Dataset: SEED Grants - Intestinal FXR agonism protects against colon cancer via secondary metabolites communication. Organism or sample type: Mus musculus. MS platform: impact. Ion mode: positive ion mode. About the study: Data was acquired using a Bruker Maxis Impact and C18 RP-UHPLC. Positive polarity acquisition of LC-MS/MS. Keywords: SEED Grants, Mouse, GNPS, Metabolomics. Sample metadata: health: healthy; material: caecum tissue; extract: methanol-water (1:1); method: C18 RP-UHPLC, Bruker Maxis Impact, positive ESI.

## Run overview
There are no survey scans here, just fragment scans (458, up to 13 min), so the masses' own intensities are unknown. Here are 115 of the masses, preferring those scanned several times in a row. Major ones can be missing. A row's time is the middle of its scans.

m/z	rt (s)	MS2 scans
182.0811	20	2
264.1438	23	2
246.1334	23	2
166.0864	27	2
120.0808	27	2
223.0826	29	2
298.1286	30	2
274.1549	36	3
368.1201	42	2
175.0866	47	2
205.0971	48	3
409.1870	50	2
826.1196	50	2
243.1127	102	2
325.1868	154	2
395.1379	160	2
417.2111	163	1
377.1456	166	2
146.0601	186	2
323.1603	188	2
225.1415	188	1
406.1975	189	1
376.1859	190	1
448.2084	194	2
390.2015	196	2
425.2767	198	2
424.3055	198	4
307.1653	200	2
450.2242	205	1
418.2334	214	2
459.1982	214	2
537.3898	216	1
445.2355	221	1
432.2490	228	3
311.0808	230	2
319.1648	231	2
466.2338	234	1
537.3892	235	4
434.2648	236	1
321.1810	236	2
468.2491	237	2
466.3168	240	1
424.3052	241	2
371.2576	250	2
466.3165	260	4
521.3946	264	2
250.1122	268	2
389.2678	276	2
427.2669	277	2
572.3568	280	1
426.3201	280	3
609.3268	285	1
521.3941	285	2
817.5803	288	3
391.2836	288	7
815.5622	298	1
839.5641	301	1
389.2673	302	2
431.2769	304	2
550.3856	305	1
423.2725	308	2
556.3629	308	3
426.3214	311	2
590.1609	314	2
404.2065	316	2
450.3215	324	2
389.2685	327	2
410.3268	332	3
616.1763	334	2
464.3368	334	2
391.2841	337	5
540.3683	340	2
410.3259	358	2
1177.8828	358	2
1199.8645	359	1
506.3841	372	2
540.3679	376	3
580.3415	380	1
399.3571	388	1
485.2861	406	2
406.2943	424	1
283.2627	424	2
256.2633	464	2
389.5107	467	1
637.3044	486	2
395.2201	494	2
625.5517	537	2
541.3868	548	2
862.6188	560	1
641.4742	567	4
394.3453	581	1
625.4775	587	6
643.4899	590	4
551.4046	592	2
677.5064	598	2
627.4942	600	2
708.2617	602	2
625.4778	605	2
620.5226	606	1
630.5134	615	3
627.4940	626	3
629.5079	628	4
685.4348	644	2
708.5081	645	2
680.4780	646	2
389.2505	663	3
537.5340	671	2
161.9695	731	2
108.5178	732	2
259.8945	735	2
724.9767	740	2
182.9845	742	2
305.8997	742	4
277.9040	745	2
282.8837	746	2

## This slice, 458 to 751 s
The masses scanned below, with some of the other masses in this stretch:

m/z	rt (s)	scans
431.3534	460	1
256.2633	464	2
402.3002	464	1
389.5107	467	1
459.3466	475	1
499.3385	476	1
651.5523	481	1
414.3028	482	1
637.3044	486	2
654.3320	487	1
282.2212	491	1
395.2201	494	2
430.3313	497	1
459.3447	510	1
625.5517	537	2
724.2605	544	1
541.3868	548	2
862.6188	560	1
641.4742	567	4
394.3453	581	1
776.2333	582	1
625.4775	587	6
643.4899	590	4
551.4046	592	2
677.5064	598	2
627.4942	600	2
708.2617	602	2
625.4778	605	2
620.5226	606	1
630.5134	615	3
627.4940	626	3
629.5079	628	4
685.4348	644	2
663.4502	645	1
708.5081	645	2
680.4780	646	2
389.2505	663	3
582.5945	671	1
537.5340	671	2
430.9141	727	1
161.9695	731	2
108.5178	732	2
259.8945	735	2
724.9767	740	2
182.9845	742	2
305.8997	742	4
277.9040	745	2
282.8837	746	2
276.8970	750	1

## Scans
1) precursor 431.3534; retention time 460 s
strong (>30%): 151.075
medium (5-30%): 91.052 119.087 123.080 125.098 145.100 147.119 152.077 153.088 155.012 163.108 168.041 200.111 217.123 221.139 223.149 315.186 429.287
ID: Best ion formula, uncertain: C28H47O3+. This scan alone may not settle the call. Confidence 0.78.
Peaks:
- 223.149 C17H19+
- 217.123 C14H17O2+
- 151.075 C9H11O2+
- 123.080 C8H11O+

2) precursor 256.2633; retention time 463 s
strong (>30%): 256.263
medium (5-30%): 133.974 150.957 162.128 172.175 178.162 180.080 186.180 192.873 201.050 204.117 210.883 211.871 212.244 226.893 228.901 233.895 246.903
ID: Best ion formula, uncertain: C16H34NO+. This scan alone may not settle the call.

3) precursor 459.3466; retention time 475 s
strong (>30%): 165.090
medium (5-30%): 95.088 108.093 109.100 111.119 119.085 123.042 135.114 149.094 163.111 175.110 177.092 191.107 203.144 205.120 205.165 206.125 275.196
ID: Ion C29H47O4+, likely [M+H]+ of C29H46O4; structure open. Confidence 0.76. Likely class: Prenol lipids.
Peaks:
- 191.107 C12H15O2+
- 177.092 C11H13O2+
- 165.090 C10H13O2+
- 119.085 C9H11+
- 109.100 C8H13+

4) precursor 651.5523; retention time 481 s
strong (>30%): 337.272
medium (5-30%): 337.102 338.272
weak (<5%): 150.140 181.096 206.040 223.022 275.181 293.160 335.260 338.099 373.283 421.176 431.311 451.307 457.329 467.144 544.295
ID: Ion formula C38H76NaO6+; adduct and structure open. This scan alone may not settle the call. Confidence 0.92.
Peaks:
- 337.272 C19H38NaO3+

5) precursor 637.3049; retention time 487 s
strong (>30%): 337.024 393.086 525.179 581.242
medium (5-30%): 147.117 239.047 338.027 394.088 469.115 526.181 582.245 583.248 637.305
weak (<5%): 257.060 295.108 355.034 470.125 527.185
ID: Best ion formula, uncertain: C33H51O8P2+. Confidence 0.58.
Peaks:
- 637.305 C33H51O8P2+ (precursor)
- 581.242 C29H43O8P2+ loss of C4H8
- 525.179 C25H35O8P2+
- 393.086 C15H23O8P2+
- 337.024 C11H15O8P2+
- 239.047 C11H12O4P+
- 147.117 C11H15+
Possible structures for C33H50O8P2 [M+H]+ (probability):
- CC(C)(C)c1ccc(OP2(=O)OCC3(CO2)COP(=O)(Oc2ccc(C(C)(C)C)cc2C(C)(C)C)OC3)c(C(C)(C)C)c1 (0.47)
- other (0.53)

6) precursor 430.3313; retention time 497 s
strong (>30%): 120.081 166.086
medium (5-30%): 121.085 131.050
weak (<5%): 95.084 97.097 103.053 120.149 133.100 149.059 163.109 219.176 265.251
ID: Ion formula C27H44NO3+; adduct and structure open. This scan alone may not settle the call. Confidence 0.96.
Peaks:
- 166.086 C9H12NO2+
- 149.059 C9H9O2+
- 131.050 C9H7O+
- 120.081 C8H10N+

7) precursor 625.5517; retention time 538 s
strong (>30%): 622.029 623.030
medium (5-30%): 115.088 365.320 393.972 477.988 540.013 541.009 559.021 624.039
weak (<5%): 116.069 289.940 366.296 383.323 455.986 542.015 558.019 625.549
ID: Ion formula C37H73N2O5+; adduct and structure open. Much of the strong signal is not assigned to this ion.

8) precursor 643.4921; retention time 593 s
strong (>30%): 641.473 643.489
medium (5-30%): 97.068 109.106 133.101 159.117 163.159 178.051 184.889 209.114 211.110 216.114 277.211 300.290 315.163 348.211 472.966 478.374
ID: Fragments with one fitting formula: 159.117 C12H15+, 133.101 C10H13+.

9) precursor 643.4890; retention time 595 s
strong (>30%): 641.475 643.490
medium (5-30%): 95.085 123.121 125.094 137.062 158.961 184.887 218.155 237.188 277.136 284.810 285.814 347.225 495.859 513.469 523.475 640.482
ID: Fragments with one fitting formula: 95.085 C7H11+.

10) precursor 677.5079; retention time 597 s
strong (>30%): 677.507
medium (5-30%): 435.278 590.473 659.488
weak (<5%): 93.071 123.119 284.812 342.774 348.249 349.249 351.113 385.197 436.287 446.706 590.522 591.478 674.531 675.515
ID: Ion formula C37H70N2NaO7+; adduct and structure open. This scan alone may not settle the call.

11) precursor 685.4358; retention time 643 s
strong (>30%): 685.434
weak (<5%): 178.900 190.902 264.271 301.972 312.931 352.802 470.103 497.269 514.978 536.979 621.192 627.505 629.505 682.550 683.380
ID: Best ion formula, uncertain: C42H63NaO4P+. This scan alone may not settle the call.

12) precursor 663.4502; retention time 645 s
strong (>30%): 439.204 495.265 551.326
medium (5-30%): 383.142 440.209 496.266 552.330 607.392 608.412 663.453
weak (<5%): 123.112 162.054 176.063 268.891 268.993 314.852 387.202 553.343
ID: [M+H]+ of C42H63O4P, probably Tris(2,4-di-tert-butylphenyl)phosphate, CC(C)(C)c1ccc(OP(=O)(Oc2ccc(C(C)(C)C)cc2C(C)(C)C)Oc2ccc(C(C)(C)C)cc2C(C)(C)C)c(C(C)(C)C)c1. Confidence 0.82. Likely class: Organic phosphoric acids and derivatives.
Peaks:
- 663.453 C42H64O4P+ (precursor)
- 607.392 C38H56O4P+ loss of C4H8
- 495.265 C30H40O4P+
- 439.204 C26H32O4P+
Possible structures for C42H63O4P [M+H]+ (probability):
- Tris(2,4-di-tert-butylphenyl)phosphate, CC(C)(C)c1ccc(OP(=O)(Oc2ccc(C(C)(C)C)cc2C(C)(C)C)Oc2ccc(C(C)(C)C)cc2C(C)(C)C)c(C(C)(C)C)c1 (0.82)
- other (0.18)

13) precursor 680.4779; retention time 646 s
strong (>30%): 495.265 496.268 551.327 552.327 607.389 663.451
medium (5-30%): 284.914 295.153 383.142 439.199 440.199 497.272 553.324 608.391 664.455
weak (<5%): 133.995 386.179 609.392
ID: Comes out with scan 12, and together they fit one molecule, C42H63O4P, as [M+H]+ there and [M+NH4]+ here. [M+NH4]+ of C42H63O4P, probably Tris(2,4-di-tert-butylphenyl)phosphate, CC(C)(C)c1ccc(OP(=O)(Oc2ccc(C(C)(C)C)cc2C(C)(C)C)Oc2ccc(C(C)(C)C)cc2C(C)(C)C)c(C(C)(C)C)c1. Confidence 0.79. Likely class: Organic phosphoric acids and derivatives.
Peaks:
- 607.389 C38H56O4P+ loss of C4H11N
- 551.327 C34H48O4P+
- 495.265 C30H40O4P+
- 383.142 C22H24O4P+
Possible structures for C42H63O4P [M+NH4]+ (probability):
- Tris(2,4-di-tert-butylphenyl)phosphate, CC(C)(C)c1ccc(OP(=O)(Oc2ccc(C(C)(C)C)cc2C(C)(C)C)Oc2ccc(C(C)(C)C)cc2C(C)(C)C)c(C(C)(C)C)c1 (0.79)
- other (0.21)

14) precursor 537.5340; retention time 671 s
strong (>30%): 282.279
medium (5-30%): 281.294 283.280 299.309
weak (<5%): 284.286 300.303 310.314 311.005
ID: Ion C34H69N2O2+, likely [M+H]+ of C34H68N2O2; structure open. This scan alone may not settle the call. Confidence 0.93.
Peaks:
- 282.279 C18H36NO+
Possible structures for C34H68N2O2 [M+H]+ (probability):
- N-[2-(hexadecanoylamino)ethyl]hexadecanamide, CCCCCCCCCCCCCCCC(=O)NCCNC(=O)CCCCCCCCCCCCCCC (0.45)
- other (0.55)

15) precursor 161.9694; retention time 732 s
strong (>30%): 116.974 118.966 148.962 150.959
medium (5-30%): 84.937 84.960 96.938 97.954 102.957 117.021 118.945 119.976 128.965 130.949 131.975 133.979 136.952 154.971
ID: Reads as inorganic or metal-containing ion. Confidence 0.80.

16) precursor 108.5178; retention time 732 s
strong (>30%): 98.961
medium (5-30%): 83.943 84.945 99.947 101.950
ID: Reads as inorganic or metal-containing ion. This scan alone may not settle the call. Confidence 0.78.

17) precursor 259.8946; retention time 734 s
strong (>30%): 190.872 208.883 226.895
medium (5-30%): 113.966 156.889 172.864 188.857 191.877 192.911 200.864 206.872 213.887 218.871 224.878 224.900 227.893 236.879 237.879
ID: Reads as inorganic or metal-containing ion. Confidence 0.80.

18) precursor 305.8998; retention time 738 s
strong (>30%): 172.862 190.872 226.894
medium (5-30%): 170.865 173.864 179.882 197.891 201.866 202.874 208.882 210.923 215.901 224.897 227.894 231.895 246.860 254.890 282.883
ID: Reads as inorganic or metal-containing ion. Confidence 0.80.

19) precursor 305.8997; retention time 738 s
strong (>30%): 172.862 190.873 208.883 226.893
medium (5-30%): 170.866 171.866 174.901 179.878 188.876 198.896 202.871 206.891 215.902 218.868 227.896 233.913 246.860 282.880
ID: Reads as inorganic or metal-containing ion. Confidence 0.80.

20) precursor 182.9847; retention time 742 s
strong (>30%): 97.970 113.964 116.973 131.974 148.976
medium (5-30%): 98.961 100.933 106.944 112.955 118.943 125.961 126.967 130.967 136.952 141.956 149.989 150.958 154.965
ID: Reads as inorganic or metal-containing ion. Confidence 0.80.

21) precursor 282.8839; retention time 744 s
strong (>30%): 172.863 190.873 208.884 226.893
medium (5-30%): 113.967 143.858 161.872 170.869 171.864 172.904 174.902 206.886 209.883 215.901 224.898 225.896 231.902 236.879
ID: Reads as inorganic or metal-containing ion. Confidence 0.80.

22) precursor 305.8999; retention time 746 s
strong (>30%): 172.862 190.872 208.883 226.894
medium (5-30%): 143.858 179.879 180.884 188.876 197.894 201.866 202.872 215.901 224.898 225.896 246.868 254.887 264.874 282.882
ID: Reads as inorganic or metal-containing ion. Confidence 0.80.

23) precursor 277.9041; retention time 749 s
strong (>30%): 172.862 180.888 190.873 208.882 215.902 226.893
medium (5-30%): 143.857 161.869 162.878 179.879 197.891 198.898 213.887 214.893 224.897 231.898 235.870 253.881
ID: Reads as inorganic or metal-containing ion. Confidence 0.80.

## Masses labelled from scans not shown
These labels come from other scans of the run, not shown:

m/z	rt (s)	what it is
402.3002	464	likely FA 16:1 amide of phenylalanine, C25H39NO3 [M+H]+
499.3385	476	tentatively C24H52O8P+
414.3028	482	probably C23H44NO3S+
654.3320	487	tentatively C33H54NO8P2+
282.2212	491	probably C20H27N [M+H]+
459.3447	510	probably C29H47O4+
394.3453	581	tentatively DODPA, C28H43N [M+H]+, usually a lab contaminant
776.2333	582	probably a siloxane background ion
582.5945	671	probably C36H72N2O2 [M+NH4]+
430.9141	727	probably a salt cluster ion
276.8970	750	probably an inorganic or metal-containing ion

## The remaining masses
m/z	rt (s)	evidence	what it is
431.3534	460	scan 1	tentatively C28H47O3+
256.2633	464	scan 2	tentatively C16H34NO+
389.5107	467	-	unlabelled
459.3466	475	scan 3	probably C29H46O4 [M+H]+
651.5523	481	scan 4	probably C38H76NaO6+
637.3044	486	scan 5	tentatively C33H51O8P2+
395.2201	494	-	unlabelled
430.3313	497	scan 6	probably C27H44NO3+
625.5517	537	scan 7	probably C37H73N2O5+ (the spectrum may be mixed)
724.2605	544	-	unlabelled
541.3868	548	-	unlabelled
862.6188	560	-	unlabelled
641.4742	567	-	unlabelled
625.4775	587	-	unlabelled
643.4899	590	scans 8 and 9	unlabelled
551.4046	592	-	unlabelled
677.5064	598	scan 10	probably C37H70N2NaO7+
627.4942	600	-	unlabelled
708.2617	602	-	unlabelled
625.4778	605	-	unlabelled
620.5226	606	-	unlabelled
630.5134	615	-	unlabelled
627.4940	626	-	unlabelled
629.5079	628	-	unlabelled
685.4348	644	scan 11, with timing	probably [M+Na]+ of the molecule that gives 663.4502 (likely Tris(2,4-di-tert-butylphenyl)phosphate), usually a lab contaminant
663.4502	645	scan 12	likely Tris(2,4-di-tert-butylphenyl)phosphate, C42H63O4P [M+H]+, usually a lab contaminant
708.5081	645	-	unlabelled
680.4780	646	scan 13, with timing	probably [M+NH4]+ of the molecule that gives 663.4502 (likely Tris(2,4-di-tert-butylphenyl)phosphate), usually a lab contaminant
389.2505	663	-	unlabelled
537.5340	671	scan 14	probably C34H68N2O2 [M+H]+
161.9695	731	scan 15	probably an inorganic or metal-containing ion
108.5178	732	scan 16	probably an inorganic or metal-containing ion
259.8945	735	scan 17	probably an inorganic or metal-containing ion
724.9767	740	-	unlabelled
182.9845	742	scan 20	probably an inorganic or metal-containing ion
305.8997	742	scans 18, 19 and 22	probably an inorganic or metal-containing ion
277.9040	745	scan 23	probably an inorganic or metal-containing ion
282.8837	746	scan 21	probably an inorganic or metal-containing ion

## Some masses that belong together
- At 645 s, 3 masses probably come from one molecule, likely Tris(2,4-di-tert-butylphenyl)phosphate (C42H63O4P), usually a lab contaminant: 663.4502 [M+H]+, 685.4348 [M+Na]+ and 680.4780 [M+NH4]+.